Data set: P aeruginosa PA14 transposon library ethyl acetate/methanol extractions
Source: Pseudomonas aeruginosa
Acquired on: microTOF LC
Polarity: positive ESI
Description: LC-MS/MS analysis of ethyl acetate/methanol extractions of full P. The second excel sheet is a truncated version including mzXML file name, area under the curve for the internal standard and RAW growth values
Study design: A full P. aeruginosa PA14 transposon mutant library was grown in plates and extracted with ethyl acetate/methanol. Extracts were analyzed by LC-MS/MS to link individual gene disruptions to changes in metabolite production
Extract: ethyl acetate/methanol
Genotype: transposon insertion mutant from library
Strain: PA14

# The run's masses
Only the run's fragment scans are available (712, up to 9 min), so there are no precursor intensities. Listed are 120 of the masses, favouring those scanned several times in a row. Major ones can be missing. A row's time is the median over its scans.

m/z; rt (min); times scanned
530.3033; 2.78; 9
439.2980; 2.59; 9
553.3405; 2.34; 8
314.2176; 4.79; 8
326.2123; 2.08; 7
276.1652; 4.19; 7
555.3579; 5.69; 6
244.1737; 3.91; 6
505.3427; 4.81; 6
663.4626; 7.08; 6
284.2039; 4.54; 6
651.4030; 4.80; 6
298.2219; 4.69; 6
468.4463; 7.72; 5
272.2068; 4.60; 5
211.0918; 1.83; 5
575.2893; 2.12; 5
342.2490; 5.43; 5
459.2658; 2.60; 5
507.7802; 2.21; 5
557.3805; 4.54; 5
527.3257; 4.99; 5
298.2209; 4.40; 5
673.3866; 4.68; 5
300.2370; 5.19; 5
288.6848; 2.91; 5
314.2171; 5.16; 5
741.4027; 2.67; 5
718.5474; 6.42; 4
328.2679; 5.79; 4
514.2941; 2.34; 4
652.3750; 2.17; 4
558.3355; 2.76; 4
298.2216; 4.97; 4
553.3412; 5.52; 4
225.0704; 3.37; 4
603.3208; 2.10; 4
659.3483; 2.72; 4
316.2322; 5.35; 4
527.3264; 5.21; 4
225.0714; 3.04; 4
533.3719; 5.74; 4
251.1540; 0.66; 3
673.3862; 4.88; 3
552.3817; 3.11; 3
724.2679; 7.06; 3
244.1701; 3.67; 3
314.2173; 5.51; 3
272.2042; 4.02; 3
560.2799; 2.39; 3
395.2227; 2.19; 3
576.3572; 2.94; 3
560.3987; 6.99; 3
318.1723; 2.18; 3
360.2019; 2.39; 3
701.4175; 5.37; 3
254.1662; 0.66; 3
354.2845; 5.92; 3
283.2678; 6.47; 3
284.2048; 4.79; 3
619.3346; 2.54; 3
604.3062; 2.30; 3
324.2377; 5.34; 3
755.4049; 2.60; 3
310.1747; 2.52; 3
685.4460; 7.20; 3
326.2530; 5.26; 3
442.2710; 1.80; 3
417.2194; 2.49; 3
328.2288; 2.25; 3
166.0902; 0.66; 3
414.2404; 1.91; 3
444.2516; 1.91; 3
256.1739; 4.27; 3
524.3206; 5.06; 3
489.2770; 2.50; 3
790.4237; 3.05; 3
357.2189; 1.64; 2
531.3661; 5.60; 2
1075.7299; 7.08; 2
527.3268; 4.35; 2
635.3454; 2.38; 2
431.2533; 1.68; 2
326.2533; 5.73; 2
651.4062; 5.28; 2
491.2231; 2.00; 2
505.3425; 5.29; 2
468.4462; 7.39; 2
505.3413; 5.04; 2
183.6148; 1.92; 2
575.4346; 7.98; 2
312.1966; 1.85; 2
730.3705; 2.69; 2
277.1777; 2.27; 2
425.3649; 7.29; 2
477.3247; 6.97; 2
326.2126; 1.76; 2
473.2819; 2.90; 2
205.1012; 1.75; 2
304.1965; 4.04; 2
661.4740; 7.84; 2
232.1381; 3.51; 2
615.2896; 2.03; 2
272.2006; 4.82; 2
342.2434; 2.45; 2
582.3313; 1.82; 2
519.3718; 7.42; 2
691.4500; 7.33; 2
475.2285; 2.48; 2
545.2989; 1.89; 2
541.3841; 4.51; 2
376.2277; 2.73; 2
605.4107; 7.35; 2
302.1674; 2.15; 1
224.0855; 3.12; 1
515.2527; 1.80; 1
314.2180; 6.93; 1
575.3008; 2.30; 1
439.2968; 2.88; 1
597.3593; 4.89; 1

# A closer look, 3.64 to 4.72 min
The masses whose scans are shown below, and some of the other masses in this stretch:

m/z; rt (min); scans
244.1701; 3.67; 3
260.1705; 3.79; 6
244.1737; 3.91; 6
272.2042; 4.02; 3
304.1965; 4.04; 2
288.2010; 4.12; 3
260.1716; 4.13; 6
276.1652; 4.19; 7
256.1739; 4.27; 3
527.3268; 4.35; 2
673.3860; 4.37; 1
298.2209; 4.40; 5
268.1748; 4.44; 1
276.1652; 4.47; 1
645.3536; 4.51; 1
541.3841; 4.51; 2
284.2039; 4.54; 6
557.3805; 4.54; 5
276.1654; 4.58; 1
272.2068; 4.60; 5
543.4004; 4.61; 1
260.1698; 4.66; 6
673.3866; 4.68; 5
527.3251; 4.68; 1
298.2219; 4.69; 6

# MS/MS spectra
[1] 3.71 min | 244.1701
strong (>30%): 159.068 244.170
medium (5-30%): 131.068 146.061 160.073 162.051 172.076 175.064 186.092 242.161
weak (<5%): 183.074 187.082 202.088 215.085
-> Ion C16H22NO+, likely [M+H]+ of C16H21NO; structure open. Estimated probability 0.89. Class: Quinolines and derivatives.
Peaks:
- 146.061: C9H8NO+
- 172.076: C11H10NO+
- 186.092: C12H12NO+
- 244.170: C16H22NO+ precursor
Ranked candidates for C16H21NO [M+H]+:
- HHQ, CCCCCCCc1cc(=O)c2ccccc2[nH]1, p=0.10
- 2-(5-methylhexyl)-1H-quinolin-4-one, CC(C)CCCCc1cc(=O)c2ccccc2[nH]1, p=0.05
- 2-hexyl-3-methyl-1H-quinolin-4-one, CCCCCCc1[nH]c2ccccc2c(=O)c1C (in silico), p=0.03
- something else, p=0.82

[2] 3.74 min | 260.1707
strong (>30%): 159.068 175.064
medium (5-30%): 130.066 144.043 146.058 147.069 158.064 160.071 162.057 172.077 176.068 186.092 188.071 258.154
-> Probably not a sample metabolite as such: calcium adduct ion, CaC15H26N+. Estimated probability 0.82.

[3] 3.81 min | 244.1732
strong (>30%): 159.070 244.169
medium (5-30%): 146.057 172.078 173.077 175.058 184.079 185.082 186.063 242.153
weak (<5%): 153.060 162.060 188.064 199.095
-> Ion C16H22NO+, likely [M+H]+ of C16H21NO; structure open.

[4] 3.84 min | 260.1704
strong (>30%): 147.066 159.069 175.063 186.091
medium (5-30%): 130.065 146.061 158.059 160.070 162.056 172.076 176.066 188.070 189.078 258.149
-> Probably not a sample metabolite as such: calcium adduct ion, CaC15H26N+. Estimated probability 0.82.

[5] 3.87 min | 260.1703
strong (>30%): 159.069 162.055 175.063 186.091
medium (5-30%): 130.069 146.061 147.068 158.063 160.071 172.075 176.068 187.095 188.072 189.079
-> Probably not a sample metabolite as such: calcium adduct ion, CaC15H26N+. Estimated probability 0.82.

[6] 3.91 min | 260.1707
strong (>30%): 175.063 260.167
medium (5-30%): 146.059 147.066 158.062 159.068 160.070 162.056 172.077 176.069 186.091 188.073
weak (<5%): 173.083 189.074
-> Probably not a sample metabolite as such: calcium adduct ion, CaC15H26N+. Estimated probability 0.82.

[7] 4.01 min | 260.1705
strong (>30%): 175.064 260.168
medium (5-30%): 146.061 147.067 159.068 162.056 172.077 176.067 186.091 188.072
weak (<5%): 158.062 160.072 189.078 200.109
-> Probably not a sample metabolite as such: calcium adduct ion, CaC15H26N+. Estimated probability 0.82.

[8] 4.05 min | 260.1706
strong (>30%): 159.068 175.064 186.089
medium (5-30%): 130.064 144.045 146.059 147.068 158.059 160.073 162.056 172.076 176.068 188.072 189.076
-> Probably not a sample metabolite as such: calcium adduct ion, CaC15H26N+. Estimated probability 0.82.

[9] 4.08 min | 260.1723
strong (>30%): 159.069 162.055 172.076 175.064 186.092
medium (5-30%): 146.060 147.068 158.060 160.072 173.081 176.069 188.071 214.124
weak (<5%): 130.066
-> Probably not a sample metabolite as such: calcium adduct ion, CaC15H26N+. Estimated probability 0.70.

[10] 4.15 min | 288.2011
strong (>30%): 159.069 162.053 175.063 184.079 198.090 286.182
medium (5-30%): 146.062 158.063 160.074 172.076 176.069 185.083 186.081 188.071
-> Ion formula probably C18H26NO2+. Estimated probability 0.71.
Peaks:
- 146.062: C9H8NO+
- 162.053: C9H8NO2+
- 172.076: C11H10NO+
- 176.069: C10H10NO2+
- 188.071: C11H10NO2+

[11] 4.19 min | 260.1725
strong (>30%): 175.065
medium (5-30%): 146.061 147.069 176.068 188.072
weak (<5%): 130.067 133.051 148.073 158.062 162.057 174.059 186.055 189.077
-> Probably not a sample metabolite as such: calcium adduct ion, CaC15H26N+. A better scan would help confirm this. Estimated probability 0.64.

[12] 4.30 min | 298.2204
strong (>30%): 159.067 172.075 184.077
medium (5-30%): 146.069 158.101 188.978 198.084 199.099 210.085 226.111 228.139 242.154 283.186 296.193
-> Ion C20H28NO+, likely [M+H]+ of C20H27NO; structure open. A better scan would help confirm this. Estimated probability 0.73.
Peaks:
- 172.075: C11H10NO+
- 184.077: C12H10NO+
- 228.139: C15H18NO+
- 242.154: C16H20NO+
Ranked candidates for C20H27NO [M+H]+:
- 2-[(Z)-undec-4-enyl]-1H-quinolin-4-one, CCCCCCC=CCCCc1cc(=O)c2ccccc2[nH]1, p=0.11
- something else, p=0.89

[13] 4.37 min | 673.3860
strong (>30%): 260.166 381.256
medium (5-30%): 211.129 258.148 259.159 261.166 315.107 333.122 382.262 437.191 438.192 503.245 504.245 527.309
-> Ion formula probably C32H58NaO13+. A better scan would help confirm this.

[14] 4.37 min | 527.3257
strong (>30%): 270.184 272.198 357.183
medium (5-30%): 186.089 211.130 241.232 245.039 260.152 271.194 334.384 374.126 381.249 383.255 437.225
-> Likely Rha-C10-C10, CCCCCCCC(CC(=O)O)OC(=O)CC(CCCCCCC)OC1OC(C)C(O)C(O)C1O or a close isomer (C26H48O9, [M+Na]+). Estimated probability 0.71. Class: Fatty Acyls. A better scan would help confirm this.
Peaks:
- 211.130: C10H20NaO3+
- 381.249: C18H37O8+

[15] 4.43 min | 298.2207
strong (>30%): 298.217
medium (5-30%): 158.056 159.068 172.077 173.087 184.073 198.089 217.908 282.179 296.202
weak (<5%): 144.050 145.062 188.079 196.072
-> The ion is C20H28NO+. A better scan would help confirm this.

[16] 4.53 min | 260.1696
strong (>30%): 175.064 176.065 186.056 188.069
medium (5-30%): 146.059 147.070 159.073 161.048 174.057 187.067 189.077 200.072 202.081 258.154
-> Probably not a sample metabolite as such: calcium adduct ion, CaC15H26N+. A better scan would help confirm this. Estimated probability 0.68.

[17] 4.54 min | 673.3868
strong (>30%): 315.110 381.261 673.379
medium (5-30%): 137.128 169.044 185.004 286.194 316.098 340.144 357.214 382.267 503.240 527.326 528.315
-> [M+Na]+ of C32H58O13; a weak lead is Rha-Rha-C10-C10, CCCCCCCC(CC(=O)O)OC(=O)CC(CCCCCCC)OC1OC(C)C(O)C(O)C1OC1OC(C)C(O)C(O)C1O or something close to it. Estimated probability 0.63. Class: Fatty Acyls.
Peaks:
- 185.004: C5H6NaO6+
- 315.110: C14H19O8+
- 357.214: C15H33O9+
- 503.240: C22H40NaO11+
- 527.326: C28H47O9+
- 673.379: C32H58NaO13+ precursor

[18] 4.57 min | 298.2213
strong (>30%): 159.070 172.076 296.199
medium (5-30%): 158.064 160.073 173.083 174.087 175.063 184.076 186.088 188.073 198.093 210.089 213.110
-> [M+H]+ of C20H27NO; a weak lead is CCCCCCCCC=CCc1cc(=O)c2ccccc2[nH]1 or something close to it. Estimated probability 0.64. Class: Quinolines and derivatives.
Peaks:
- 172.076: C11H10NO+
- 184.076: C12H10NO+
- 198.093: C13H12NO+
Ranked candidates for C20H27NO [M+H]+:
- CCCCCCCCC=CCc1cc(=O)c2ccccc2[nH]1, p=0.50
- 2-[(E)-dec-1-enyl]-1-methylquinolin-4-one, CCCCCCCCC=Cc1cc(=O)c2ccccc2n1C, p=0.06
- 2-octyl-1-prop-1-enylquinolin-4-one, CC=Cn1c(CCCCCCCC)cc(=O)c2ccccc21, p=0.04
- something else, p=0.40

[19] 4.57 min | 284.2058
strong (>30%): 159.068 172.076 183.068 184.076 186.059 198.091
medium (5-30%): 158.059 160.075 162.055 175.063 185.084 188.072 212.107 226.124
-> Probably not a sample metabolite as such: calcium adduct ion, CaC15H32O2+. A better scan would help confirm this. Estimated probability 0.77.

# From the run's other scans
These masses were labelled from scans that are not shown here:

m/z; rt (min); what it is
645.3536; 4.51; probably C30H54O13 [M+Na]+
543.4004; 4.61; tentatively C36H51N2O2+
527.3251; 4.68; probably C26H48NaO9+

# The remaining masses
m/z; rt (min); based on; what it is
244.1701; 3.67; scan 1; probably C16H21NO [M+H]+
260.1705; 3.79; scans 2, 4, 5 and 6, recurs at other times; probably a calcium adduct ion (perhaps background, or a peak's tail)
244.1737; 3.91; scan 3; probably C16H21NO [M+H]+
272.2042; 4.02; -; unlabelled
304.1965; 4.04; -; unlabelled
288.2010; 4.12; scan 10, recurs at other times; tentatively C18H26NO2+ (perhaps background, or a peak's tail)
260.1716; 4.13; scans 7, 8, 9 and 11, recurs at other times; probably a calcium adduct ion (perhaps background, or a peak's tail)
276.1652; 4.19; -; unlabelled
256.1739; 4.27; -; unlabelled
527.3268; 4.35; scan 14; likely Rha-C10-C10 or an isomer, C26H48O9 [M+Na]+
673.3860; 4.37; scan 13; tentatively C32H58NaO13+
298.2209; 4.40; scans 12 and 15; probably C20H27NO [M+H]+
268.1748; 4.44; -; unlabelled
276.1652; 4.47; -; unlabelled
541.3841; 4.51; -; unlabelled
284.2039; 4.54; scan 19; probably a calcium adduct ion
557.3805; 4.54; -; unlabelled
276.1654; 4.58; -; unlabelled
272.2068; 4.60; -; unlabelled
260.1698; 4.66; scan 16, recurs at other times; probably a calcium adduct ion (perhaps background, or a peak's tail)
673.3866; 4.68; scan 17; tentatively Rha-Rha-C10-C10 or an isomer, C32H58O13 [M+Na]+
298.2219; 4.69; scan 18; tentatively CCCCCCCCC=CCc1cc(=O)c2ccccc2[nH]1 or an isomer, C20H27NO [M+H]+